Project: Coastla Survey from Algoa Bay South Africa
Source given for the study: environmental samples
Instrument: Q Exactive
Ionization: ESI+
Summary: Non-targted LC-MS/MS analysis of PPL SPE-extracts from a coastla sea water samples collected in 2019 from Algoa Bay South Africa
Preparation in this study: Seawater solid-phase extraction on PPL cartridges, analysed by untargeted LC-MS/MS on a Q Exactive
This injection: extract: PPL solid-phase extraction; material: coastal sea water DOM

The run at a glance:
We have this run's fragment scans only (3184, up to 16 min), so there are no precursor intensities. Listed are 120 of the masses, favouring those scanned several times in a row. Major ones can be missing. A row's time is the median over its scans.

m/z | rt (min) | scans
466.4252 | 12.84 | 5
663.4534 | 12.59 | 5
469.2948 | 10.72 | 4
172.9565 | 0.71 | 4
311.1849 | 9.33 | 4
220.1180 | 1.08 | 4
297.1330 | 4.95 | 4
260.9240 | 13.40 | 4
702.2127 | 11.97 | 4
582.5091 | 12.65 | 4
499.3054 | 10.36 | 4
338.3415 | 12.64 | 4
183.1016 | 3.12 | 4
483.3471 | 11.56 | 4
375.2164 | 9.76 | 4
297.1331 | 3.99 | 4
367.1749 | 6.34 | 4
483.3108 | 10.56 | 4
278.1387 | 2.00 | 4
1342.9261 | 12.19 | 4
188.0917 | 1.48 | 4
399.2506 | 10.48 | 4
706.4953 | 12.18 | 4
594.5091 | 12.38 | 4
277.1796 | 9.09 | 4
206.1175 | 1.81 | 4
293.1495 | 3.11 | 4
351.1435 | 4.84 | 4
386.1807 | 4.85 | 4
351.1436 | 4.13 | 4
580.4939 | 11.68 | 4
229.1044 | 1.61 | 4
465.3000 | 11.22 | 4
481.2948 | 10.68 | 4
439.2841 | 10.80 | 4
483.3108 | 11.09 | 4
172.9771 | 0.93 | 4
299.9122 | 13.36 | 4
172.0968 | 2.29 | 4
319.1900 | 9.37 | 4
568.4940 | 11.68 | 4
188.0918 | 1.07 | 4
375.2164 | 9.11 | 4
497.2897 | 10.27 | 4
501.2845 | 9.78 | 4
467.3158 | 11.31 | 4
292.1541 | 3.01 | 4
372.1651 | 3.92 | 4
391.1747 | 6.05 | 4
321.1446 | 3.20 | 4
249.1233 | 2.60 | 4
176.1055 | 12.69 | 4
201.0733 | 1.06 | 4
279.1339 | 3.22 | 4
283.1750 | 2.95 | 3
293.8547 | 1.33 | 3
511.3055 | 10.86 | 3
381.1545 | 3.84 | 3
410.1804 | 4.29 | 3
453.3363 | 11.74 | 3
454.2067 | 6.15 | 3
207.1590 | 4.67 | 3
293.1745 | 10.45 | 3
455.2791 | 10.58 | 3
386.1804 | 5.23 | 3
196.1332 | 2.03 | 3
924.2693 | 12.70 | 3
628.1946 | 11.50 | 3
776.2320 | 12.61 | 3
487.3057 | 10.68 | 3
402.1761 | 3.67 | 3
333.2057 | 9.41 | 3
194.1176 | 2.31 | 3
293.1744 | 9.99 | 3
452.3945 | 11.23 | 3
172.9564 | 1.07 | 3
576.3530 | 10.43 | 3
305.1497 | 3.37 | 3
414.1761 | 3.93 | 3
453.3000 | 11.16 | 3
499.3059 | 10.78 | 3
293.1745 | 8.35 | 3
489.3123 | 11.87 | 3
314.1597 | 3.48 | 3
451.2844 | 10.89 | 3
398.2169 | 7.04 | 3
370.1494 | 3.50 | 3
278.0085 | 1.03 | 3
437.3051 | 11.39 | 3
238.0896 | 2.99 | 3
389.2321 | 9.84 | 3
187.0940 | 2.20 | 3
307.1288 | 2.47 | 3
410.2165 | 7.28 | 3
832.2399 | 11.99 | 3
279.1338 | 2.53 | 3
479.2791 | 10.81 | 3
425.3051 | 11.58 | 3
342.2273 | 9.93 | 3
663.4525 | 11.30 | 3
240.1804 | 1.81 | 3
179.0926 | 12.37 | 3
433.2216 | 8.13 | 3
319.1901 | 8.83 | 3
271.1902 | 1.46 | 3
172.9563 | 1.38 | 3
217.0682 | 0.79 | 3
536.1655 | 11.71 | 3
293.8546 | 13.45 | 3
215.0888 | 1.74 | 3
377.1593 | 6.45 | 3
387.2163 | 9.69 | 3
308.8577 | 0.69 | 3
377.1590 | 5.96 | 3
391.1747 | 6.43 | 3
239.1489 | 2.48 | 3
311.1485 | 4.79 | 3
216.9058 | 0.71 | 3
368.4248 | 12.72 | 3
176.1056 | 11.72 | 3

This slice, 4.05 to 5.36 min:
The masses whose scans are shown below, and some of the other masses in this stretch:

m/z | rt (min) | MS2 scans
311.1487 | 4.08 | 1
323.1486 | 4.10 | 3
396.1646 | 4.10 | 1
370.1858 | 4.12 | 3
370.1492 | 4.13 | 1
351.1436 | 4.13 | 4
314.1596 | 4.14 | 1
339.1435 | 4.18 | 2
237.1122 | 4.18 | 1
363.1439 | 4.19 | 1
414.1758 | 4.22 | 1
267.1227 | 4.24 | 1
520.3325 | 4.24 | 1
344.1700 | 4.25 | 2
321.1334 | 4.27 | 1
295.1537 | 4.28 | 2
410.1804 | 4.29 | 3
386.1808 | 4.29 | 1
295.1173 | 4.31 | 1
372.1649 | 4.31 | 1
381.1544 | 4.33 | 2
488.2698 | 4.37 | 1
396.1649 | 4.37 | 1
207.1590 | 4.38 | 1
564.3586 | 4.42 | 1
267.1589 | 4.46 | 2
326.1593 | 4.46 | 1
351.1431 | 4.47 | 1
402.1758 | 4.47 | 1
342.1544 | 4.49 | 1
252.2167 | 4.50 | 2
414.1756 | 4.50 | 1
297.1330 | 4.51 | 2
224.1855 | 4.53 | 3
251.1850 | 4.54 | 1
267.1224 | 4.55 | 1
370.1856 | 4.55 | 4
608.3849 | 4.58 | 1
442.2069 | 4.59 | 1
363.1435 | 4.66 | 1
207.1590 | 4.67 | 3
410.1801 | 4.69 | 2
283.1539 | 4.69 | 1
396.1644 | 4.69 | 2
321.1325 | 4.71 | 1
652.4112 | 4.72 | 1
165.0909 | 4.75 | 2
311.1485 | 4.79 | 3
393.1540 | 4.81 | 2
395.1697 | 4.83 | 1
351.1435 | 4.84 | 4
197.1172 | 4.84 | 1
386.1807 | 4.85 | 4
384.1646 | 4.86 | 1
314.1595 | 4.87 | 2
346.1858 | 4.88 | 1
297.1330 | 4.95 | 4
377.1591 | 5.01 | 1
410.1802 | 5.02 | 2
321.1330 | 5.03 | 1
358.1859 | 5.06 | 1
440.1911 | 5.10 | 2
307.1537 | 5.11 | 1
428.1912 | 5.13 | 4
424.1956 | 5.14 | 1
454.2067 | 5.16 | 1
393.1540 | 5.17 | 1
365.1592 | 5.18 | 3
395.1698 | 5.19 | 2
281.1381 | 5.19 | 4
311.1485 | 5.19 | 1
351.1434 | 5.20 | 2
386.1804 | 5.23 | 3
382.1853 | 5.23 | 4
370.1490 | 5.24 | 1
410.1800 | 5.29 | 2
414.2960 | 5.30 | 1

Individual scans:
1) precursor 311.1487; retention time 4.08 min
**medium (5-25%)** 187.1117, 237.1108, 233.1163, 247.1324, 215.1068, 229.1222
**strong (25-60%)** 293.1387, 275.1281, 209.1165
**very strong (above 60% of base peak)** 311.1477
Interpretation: C16H23O6+; most likely C16H22O6 as [M+H]+. No structure assigned. Estimated probability 0.86.
Annotated peaks: 209.1165 C12H17O3+; 215.1068 C14H15O2+; 229.1222 C15H17O2+; 247.1324 C15H19O3+ loss of CH2O2 + H2O; 275.1281 C16H19O4+ loss of 2 H2O; 293.1387 C16H21O5+ loss of H2O; 311.1477 C16H23O6+ (precursor)

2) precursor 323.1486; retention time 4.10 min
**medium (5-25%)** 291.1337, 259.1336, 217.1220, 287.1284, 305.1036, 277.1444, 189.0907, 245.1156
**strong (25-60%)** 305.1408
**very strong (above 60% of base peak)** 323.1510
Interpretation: C17H23O6+; most likely C17H22O6 as [M+H]+. No structure assigned. Estimated probability 0.94.
Annotated peaks: 189.0907 C12H13O2+; 217.1220 C14H17O2+; 259.1336 C16H19O3+ loss of CH2O2 + H2O; 277.1444 C16H21O4+ loss of CH2O2; 287.1284 C17H19O4+ loss of 2 H2O; 323.1510 C17H23O6+ (precursor)

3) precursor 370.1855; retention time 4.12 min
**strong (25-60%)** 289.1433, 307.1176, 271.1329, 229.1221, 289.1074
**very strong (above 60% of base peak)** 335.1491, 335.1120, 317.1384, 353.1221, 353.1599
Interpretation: C18H28NO7+; most likely C18H24O7 as [M+NH4]+. No structure assigned. Estimated probability 0.98.
Annotated peaks: 229.1221 C15H17O2+; 271.1329 C17H19O3+; 289.1074 C16H17O5+; 289.1433 C17H21O4+; 307.1176 C16H19O6+; 317.1384 C18H21O5+ loss of 2 H2O + NH3; 335.1491 C18H23O6+ loss of H2O + NH3; 353.1599 C18H25O7+ loss of NH3

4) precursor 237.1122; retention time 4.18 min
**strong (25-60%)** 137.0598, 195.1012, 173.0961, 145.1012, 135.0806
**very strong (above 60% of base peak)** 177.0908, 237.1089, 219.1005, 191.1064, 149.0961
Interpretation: Neutral losses: C2H2O to 195.1012, CH2O2 to 191.1064, C2H4O2 to 177.0908. Formula: undetermined. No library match.

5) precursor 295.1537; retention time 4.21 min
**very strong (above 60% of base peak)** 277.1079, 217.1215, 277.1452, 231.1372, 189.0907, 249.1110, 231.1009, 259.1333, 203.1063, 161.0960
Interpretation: C16H23O5+; most likely C16H22O5 as [M+H]+. No structure assigned. Estimated probability 0.76.
Annotated peaks: 189.0907 C12H13O2+; 203.1063 C13H15O2+ loss of C3H8O3; 231.1009 C14H15O3+; 259.1333 C16H19O3+ loss of 2 H2O

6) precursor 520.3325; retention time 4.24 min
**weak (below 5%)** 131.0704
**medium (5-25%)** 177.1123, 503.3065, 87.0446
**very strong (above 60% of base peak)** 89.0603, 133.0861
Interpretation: C22H46O12, seen as [M+NH4]+. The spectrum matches undecaethylene glycol, OCCOCCOCCOCCOCCOCCOCCOCCOCCOCCOCCO (MSI level 2). (Organic oxygen compounds / Organooxygen compounds).
Annotated peaks: 87.0446 C4H7O2+; 89.0603 C4H9O2+ (*CCOCCO); 131.0704 C6H11O3+; 177.1123 C8H17O4+ (*CCOCCOCCOCCO); 503.3065 C22H47O12+ loss of NH3

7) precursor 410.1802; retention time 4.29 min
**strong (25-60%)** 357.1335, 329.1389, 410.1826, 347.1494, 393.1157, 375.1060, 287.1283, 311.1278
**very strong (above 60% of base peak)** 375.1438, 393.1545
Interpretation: C20H28NO8+; most likely C20H24O8 as [M+NH4]+. No structure assigned. Estimated probability 0.94.
Annotated peaks: 287.1283 C17H19O4+; 311.1278 C19H19O4+; 329.1389 C19H21O5+; 347.1494 C19H23O6+ loss of CH5NO2; 357.1335 C20H21O6+ loss of 2 H2O + NH3; 375.1438 C20H23O7+ loss of H2O + NH3; 393.1545 C20H25O8+ loss of NH3; 410.1826 C20H28NO8+ (precursor)

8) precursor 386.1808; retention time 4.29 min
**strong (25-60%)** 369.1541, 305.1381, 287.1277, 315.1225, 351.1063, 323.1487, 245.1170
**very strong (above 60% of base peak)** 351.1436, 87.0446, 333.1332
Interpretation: C18H28NO8+; most likely C18H24O8 as [M+NH4]+. No structure assigned. Estimated probability 0.95.
Annotated peaks: 87.0446 C4H7O2+; 245.1170 C15H17O3+; 287.1277 C17H19O4+; 305.1381 C17H21O5+; 315.1225 C18H19O5+; 323.1487 C17H23O6+ loss of CH5NO2; 333.1332 C18H21O6+ loss of 2 H2O + NH3; 351.1436 C18H23O7+ loss of H2O + NH3; 369.1541 C18H25O8+ loss of NH3

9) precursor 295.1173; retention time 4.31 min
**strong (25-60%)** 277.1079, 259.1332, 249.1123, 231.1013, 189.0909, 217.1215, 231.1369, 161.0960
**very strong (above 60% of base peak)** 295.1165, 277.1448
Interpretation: Neutral losses: H2O to 277.1079, CH2O2 to 249.1123, CH2O2 + H2O to 231.1013. Formula: undetermined. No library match.

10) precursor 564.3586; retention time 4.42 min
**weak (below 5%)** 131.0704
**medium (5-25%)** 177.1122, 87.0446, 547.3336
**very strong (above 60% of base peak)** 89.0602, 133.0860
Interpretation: Putatively dodecaethylene glycol (C24H50O13, [M+NH4]+): OCCOCCOCCOCCOCCOCCOCCOCCOCCOCCOCCOCCO.
Annotated peaks: 87.0446 C4H7O2+; 89.0602 C4H9O2+ (*CCOCCO); 131.0704 C6H11O3+; 177.1122 C8H17O4+ (*CCOCCOCCOCCO); 547.3336 C24H51O13+ loss of NH3

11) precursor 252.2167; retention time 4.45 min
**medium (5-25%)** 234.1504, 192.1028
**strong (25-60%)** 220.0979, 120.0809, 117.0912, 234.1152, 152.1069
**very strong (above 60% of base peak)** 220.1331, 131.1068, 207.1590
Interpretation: Ion formula probably C12H30NO4+. This scan alone may not settle the call.

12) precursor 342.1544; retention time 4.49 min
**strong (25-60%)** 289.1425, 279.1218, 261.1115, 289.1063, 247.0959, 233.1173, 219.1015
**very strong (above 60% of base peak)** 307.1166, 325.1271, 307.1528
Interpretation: C16H24NO7+; most likely C16H20O7 as [M+NH4]+. No structure assigned. Estimated probability 0.95.
Annotated peaks: 219.1015 C13H15O3+; 233.1173 C14H17O3+; 247.0959 C14H15O4+; 261.1115 C15H17O4+

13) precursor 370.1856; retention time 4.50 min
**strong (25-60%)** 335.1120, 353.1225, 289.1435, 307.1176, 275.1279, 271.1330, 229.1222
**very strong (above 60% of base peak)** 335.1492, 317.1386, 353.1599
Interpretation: C18H28NO7+; most likely C18H24O7 as [M+NH4]+. No structure assigned. Estimated probability 0.99.
Annotated peaks: 229.1222 C15H17O2+; 271.1330 C17H19O3+; 275.1279 C16H19O4+; 289.1435 C17H21O4+; 307.1176 C16H19O6+; 317.1386 C18H21O5+ loss of 2 H2O + NH3; 335.1492 C18H23O6+ loss of H2O + NH3; 353.1599 C18H25O7+ loss of NH3

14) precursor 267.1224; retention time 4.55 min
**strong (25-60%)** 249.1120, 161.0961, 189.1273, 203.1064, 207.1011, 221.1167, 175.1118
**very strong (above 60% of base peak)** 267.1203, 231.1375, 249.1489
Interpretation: Neutral losses: H2O to 249.1120, CH2O2 to 221.1167, C2H4O2 to 207.1011, CH2O2 + H2O to 203.1064. Formula: undetermined. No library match.

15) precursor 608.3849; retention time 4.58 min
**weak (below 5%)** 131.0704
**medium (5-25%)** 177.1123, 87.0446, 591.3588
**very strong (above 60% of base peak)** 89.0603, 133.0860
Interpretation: Formula C26H54O14, ion [M+NH4]+. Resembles HO-PEG13-OH (O(CCO)CCOCCOCCOCCOCCOCCOCCOCCOCCOCCOCCOCCO) but not peak for peak; possibly an isomer.
Annotated peaks: 87.0446 C4H7O2+; 89.0603 C4H9O2+; 177.1123 C8H17O4+

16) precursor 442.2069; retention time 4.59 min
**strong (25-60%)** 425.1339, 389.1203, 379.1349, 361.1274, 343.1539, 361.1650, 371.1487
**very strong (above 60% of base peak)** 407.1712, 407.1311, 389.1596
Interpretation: Neutral losses: H2O + NH3 to 407.1712. Formula: undetermined. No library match.

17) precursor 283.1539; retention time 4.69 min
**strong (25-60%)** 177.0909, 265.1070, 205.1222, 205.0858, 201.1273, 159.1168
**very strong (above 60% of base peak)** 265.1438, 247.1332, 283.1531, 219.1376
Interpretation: C15H23O5+; most likely C15H22O5 as [M+H]+. No structure assigned. Estimated probability 0.83.
Annotated peaks: 177.0909 C11H13O2+; 201.1273 C14H17O+; 205.0858 C12H13O3+; 205.1222 C13H17O2+ loss of C2H6O3; 219.1376 C14H19O2+ loss of CH2O2 + H2O; 247.1332 C15H19O3+ loss of 2 H2O; 265.1438 C15H21O4+ loss of H2O; 283.1531 C15H23O5+ (precursor)
Structure candidates for C15H22O5 [M+H]+, most likely first: CCC1C(=O)OC2OC3(C)CCC4CCCC1C42OO3 (0.19); artemisinin, CC1CCC2C(C)C(=O)OC3OC4(C)CCC1C32OO4 (0.15); CC1CCC2C(C)C(=O)OC23C2OOC(C)(CCC13)O2 (0.07); none of these (0.59)

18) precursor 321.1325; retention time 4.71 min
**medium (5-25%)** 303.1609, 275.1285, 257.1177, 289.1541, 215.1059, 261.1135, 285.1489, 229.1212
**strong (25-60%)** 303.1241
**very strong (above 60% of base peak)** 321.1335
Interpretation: C17H21O6+; most likely C17H20O6 as [M+H]+. No structure assigned. Estimated probability 0.86.
Annotated peaks: 257.1177 C16H17O3+ loss of CH2O2 + H2O; 261.1135 C15H17O4+ loss of C2H4O2; 275.1285 C16H19O4+ loss of CH2O2; 303.1241 C17H19O5+ loss of H2O; 321.1335 C17H21O6+ (precursor)

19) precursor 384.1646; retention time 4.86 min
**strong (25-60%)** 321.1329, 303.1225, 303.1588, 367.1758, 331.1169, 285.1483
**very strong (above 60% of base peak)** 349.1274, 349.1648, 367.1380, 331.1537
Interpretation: C18H26NO8+; most likely C18H22O8 as [M+NH4]+. No structure assigned. Estimated probability 0.96.
Annotated peaks: 303.1225 C17H19O5+; 321.1329 C17H21O6+ loss of CH5NO2

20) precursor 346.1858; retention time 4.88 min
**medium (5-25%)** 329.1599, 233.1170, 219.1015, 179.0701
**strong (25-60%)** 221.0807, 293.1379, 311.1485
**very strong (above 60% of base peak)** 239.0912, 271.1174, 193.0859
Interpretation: C16H28NO7+; most likely C16H24O7 as [M+NH4]+. No structure assigned. Estimated probability 0.94.
Annotated peaks: 179.0701 C10H11O3+; 219.1015 C13H15O3+; 233.1170 C14H17O3+; 271.1174 C13H19O6+ loss of C3H9NO; 293.1379 C16H21O5+ loss of 2 H2O + NH3; 311.1485 C16H23O6+ loss of H2O + NH3; 329.1599 C16H25O7+ loss of NH3

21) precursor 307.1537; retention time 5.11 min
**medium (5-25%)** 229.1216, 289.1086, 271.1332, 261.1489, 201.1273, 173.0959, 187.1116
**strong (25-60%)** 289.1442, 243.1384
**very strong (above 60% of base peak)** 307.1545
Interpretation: Ion formula C17H23O5+; adduct and structure open. Estimated probability 1.00.
Annotated peaks: 201.1273 C14H17O+; 229.1216 C15H17O2+ loss of C2H6O3; 243.1384 C16H19O2+ loss of CH2O2 + H2O; 261.1489 C16H21O3+ loss of CH2O2; 271.1332 C17H19O3+ loss of 2 H2O; 289.1442 C17H21O4+ loss of H2O; 307.1545 C17H23O5+ (precursor)

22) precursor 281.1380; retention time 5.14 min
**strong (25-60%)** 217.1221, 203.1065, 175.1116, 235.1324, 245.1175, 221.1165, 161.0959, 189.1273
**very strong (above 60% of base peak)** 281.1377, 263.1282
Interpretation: C15H21O5+; most likely C15H20O5 as [M+H]+. No structure assigned. Estimated probability 0.91.
Annotated peaks: 189.1273 C13H17O+ loss of C2H4O4; 203.1065 C13H15O2+ loss of C2H6O3; 217.1221 C14H17O2+ loss of CH2O2 + H2O; 235.1324 C14H19O3+ loss of CH2O2; 245.1175 C15H17O3+ loss of 2 H2O; 263.1282 C15H19O4+ loss of H2O; 281.1377 C15H21O5+ (precursor)

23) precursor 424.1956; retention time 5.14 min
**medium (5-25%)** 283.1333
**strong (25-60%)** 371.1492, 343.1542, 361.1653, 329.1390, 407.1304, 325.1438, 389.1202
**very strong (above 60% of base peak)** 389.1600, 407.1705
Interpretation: C21H30NO8+; most likely C21H26O8 as [M+NH4]+. No structure assigned. Estimated probability 0.93.
Annotated peaks: 283.1333 C18H19O3+; 325.1438 C20H21O4+; 329.1390 C19H21O5+; 343.1542 C20H23O5+; 361.1653 C20H25O6+ loss of CH5NO2; 371.1492 C21H23O6+ loss of 2 H2O + NH3; 389.1600 C21H25O7+ loss of H2O + NH3; 407.1705 C21H27O8+ loss of NH3

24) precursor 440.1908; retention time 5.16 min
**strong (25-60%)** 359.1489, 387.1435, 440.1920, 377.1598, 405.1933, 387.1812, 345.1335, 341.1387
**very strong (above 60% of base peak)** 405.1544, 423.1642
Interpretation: C21H30NO9+; most likely C21H26O9 as [M+NH4]+. No structure assigned. Estimated probability 0.96.
Annotated peaks: 341.1387 C20H21O5+; 345.1335 C19H21O6+; 359.1489 C20H23O6+; 377.1598 C20H25O7+ loss of CH5NO2; 387.1435 C21H23O7+ loss of 2 H2O + NH3; 405.1544 C21H25O8+ loss of H2O + NH3; 440.1920 C21H30NO9+ (precursor)

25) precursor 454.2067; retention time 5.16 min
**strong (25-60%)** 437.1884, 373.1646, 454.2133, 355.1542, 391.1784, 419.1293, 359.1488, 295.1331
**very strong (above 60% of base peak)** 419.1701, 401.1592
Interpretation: C22H32NO9+; most likely C22H28O9 as [M+NH4]+. No structure assigned. Estimated probability 0.93. Likely class: Prenol lipids.
Annotated peaks: 295.1331 C19H19O3+; 355.1542 C21H23O5+; 359.1488 C20H23O6+; 373.1646 C21H25O6+; 401.1592 C22H25O7+ loss of 2 H2O + NH3; 419.1701 C22H27O8+ loss of H2O + NH3

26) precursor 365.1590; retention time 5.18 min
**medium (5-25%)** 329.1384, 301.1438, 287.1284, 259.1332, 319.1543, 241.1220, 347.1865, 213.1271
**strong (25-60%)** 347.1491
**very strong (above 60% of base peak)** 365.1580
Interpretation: Ion formula C19H25O7+; adduct and structure open. Estimated probability 1.00.
Annotated peaks: 213.1271 C15H17O+; 241.1220 C16H17O2+; 259.1332 C16H19O3+; 287.1284 C17H19O4+ loss of C2H6O3; 301.1438 C18H21O4+ loss of CH2O2 + H2O; 319.1543 C18H23O5+ loss of CH2O2; 329.1384 C19H21O5+ loss of 2 H2O; 347.1491 C19H23O6+ loss of H2O; 365.1580 C19H25O7+ (precursor)

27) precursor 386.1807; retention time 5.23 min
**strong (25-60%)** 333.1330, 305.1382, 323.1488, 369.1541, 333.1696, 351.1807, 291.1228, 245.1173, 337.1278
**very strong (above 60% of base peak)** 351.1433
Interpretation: C18H28NO8+; most likely C18H24O8 as [M+NH4]+. No structure assigned. Estimated probability 0.95.
Annotated peaks: 245.1173 C15H17O3+; 291.1228 C16H19O5+; 305.1382 C17H21O5+; 323.1488 C17H23O6+ loss of CH5NO2; 333.1330 C18H21O6+ loss of 2 H2O + NH3; 337.1278 C17H21O7+; 351.1433 C18H23O7+ loss of H2O + NH3; 369.1541 C18H25O8+ loss of NH3

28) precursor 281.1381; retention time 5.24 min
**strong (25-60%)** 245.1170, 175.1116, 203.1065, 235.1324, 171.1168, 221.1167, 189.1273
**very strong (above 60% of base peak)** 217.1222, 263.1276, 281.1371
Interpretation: C15H21O5+; most likely C15H20O5 as [M+H]+. No structure assigned. Estimated probability 0.87.
Annotated peaks: 171.1168 C13H15+; 189.1273 C13H17O+ loss of C2H4O4; 203.1065 C13H15O2+ loss of C2H6O3; 217.1222 C14H17O2+ loss of CH2O2 + H2O; 221.1167 C13H17O3+ loss of C2H4O2; 235.1324 C14H19O3+ loss of CH2O2; 245.1170 C15H17O3+ loss of 2 H2O; 263.1276 C15H19O4+ loss of H2O; 281.1371 C15H21O5+ (precursor)

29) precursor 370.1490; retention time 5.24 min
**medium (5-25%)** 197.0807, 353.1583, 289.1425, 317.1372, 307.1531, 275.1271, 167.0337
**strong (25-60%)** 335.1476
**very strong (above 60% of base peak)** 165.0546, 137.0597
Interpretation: C17H24NO8+; most likely C17H20O8 as [M+NH4]+. No structure assigned. Estimated probability 0.96.
Annotated peaks: 137.0597 C8H9O2+; 165.0546 C9H9O3+; 167.0337 C8H7O4+; 197.0807 C10H13O4+

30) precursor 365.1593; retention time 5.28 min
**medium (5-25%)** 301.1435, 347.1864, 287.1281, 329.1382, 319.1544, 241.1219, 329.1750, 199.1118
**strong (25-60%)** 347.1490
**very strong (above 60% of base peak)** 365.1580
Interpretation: C19H25O7+; most likely C19H24O7 as [M+H]+. No structure assigned. Estimated probability 0.94.
Annotated peaks: 199.1118 C14H15O+; 241.1219 C16H17O2+; 287.1281 C17H19O4+ loss of C2H6O3; 301.1435 C18H21O4+ loss of CH2O2 + H2O; 319.1544 C18H23O5+ loss of CH2O2; 329.1382 C19H21O5+ loss of 2 H2O; 347.1490 C19H23O6+ loss of H2O; 365.1580 C19H25O7+ (precursor)

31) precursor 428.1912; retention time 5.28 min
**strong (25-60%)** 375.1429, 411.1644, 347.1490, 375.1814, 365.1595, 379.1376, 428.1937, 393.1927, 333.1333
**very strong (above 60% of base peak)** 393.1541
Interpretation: C20H30NO9+; most likely C20H26O9 as [M+NH4]+. No structure assigned. Estimated probability 0.96.
Annotated peaks: 333.1333 C18H21O6+; 347.1490 C19H23O6+; 365.1595 C19H25O7+ loss of CH5NO2; 393.1541 C20H25O8+ loss of H2O + NH3; 411.1644 C20H27O9+ loss of NH3; 428.1937 C20H30NO9+ (precursor)

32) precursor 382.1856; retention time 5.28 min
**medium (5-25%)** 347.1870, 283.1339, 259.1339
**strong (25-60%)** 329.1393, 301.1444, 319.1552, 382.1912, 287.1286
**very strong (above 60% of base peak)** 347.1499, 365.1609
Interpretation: C19H28NO7+; most likely C19H24O7 as [M+NH4]+. No structure assigned. Estimated probability 0.97.
Annotated peaks: 259.1339 C16H19O3+; 283.1339 C18H19O3+; 287.1286 C17H19O4+; 301.1444 C18H21O4+; 319.1552 C18H23O5+ loss of CH5NO2; 329.1393 C19H21O5+ loss of 2 H2O + NH3; 347.1499 C19H23O6+ loss of H2O + NH3; 365.1609 C19H25O7+ loss of NH3

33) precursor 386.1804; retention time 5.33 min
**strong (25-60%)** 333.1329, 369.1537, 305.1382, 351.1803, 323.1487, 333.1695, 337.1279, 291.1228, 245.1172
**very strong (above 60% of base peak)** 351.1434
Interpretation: C18H28NO8+; most likely C18H24O8 as [M+NH4]+. No structure assigned. Estimated probability 0.95.
Annotated peaks: 245.1172 C15H17O3+; 291.1228 C16H19O5+; 305.1382 C17H21O5+; 323.1487 C17H23O6+ loss of CH5NO2; 333.1329 C18H21O6+ loss of 2 H2O + NH3; 337.1279 C17H21O7+; 351.1434 C18H23O7+ loss of H2O + NH3

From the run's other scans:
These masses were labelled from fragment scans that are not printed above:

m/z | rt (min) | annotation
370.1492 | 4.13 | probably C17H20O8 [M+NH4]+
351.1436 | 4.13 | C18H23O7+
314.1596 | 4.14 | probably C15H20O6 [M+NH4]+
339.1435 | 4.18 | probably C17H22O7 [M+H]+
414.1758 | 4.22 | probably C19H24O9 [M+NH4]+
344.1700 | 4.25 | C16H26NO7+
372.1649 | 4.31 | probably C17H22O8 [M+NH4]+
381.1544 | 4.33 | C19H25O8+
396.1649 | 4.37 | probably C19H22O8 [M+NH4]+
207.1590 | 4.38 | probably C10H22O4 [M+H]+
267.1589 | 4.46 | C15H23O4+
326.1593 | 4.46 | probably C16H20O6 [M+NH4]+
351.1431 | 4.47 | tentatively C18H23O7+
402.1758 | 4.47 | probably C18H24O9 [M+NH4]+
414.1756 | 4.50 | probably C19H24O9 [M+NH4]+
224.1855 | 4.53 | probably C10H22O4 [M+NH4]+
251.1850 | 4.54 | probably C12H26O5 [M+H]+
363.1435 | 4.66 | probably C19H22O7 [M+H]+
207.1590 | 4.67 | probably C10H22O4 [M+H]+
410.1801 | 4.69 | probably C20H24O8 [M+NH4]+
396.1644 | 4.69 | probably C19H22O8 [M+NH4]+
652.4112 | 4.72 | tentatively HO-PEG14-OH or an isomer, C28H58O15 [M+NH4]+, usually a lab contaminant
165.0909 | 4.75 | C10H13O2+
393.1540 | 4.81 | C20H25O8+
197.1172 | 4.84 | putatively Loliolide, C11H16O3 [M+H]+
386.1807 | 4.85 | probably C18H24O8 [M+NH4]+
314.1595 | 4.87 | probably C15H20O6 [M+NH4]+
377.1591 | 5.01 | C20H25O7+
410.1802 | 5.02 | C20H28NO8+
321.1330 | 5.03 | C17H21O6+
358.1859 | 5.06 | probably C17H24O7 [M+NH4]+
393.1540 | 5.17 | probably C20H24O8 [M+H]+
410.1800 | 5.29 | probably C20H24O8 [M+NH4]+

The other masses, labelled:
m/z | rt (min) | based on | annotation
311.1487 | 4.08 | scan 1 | probably C16H22O6 [M+H]+
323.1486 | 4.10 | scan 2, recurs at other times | probably C17H22O6 [M+H]+ (perhaps background, or a peak's tail)
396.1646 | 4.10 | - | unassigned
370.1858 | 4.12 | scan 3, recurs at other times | probably C18H24O7 [M+NH4]+ (perhaps background, or a peak's tail)
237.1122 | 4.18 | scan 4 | unassigned
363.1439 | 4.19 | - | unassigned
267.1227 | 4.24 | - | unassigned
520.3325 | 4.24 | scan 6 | putatively undecaethylene glycol, C22H46O12 [M+NH4]+, usually a lab contaminant
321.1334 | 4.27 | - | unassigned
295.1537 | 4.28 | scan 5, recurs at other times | probably C16H22O5 [M+H]+ (perhaps background, or a peak's tail)
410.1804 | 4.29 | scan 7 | probably C20H24O8 [M+NH4]+
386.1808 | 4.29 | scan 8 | probably C18H24O8 [M+NH4]+
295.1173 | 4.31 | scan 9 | unassigned
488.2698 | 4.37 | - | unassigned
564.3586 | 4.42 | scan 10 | putatively dodecaethylene glycol, C24H50O13 [M+NH4]+, usually a lab contaminant
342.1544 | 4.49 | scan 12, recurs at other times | probably C16H20O7 [M+NH4]+ (perhaps background, or a peak's tail)
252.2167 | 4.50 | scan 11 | tentatively C12H30NO4+
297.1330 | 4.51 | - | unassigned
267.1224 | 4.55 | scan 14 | unassigned
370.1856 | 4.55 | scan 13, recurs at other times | probably C18H24O7 [M+NH4]+ (perhaps background, or a peak's tail)
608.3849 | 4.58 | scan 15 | tentatively HO-PEG13-OH or an isomer, C26H54O14 [M+NH4]+, usually a lab contaminant
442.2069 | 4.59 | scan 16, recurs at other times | unassigned (perhaps background, or a peak's tail)
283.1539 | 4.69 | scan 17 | probably C15H22O5 [M+H]+
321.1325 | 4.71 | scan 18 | probably C17H20O6 [M+H]+
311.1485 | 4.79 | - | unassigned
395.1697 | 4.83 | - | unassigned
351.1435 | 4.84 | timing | probably [M+H-H2O]+ of the molecule that gives 386.1807 (C18H24O8)
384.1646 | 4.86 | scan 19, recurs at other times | probably C18H22O8 [M+NH4]+ (perhaps background, or a peak's tail)
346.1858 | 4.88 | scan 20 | probably C16H24O7 [M+NH4]+
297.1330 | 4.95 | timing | probably [M+H]+ of the molecule that gives 314.1595 (C15H20O6)
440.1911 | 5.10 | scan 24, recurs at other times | probably C21H26O9 [M+NH4]+ (perhaps background, or a peak's tail)
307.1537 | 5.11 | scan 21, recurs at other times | C17H23O5+ (perhaps background, or a peak's tail)
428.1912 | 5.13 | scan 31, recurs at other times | probably C20H26O9 [M+NH4]+ (perhaps background, or a peak's tail)
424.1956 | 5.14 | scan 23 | probably C21H26O8 [M+NH4]+
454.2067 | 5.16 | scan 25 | probably C22H28O9 [M+NH4]+
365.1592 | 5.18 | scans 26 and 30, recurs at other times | probably C19H24O7 [M+H]+ (perhaps background, or a peak's tail)
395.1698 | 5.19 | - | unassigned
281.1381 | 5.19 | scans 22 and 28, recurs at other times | probably C15H20O5 [M+H]+ (perhaps background, or a peak's tail)
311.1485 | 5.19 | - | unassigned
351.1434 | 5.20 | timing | probably [M+H-H2O]+ of the molecule that gives 386.1804 (C18H24O8)
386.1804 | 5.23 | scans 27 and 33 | probably C18H24O8 [M+NH4]+
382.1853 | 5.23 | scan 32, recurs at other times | probably C19H24O7 [M+NH4]+ (perhaps background, or a peak's tail)
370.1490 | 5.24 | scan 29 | probably C17H20O8 [M+NH4]+
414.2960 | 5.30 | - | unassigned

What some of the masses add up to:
- At 4.85 min, 2 masses probably come from one molecule, C18H24O8: 386.1807 [M+NH4]+ and 351.1435 [M+H-H2O]+.
- At 4.87 min, 2 masses probably come from one molecule, C15H20O6: 314.1595 [M+NH4]+ and 297.1330 [M+H]+.
- At 5.23 min, 2 masses probably come from one molecule, C18H24O8: 386.1804 [M+NH4]+ and 351.1434 [M+H-H2O]+.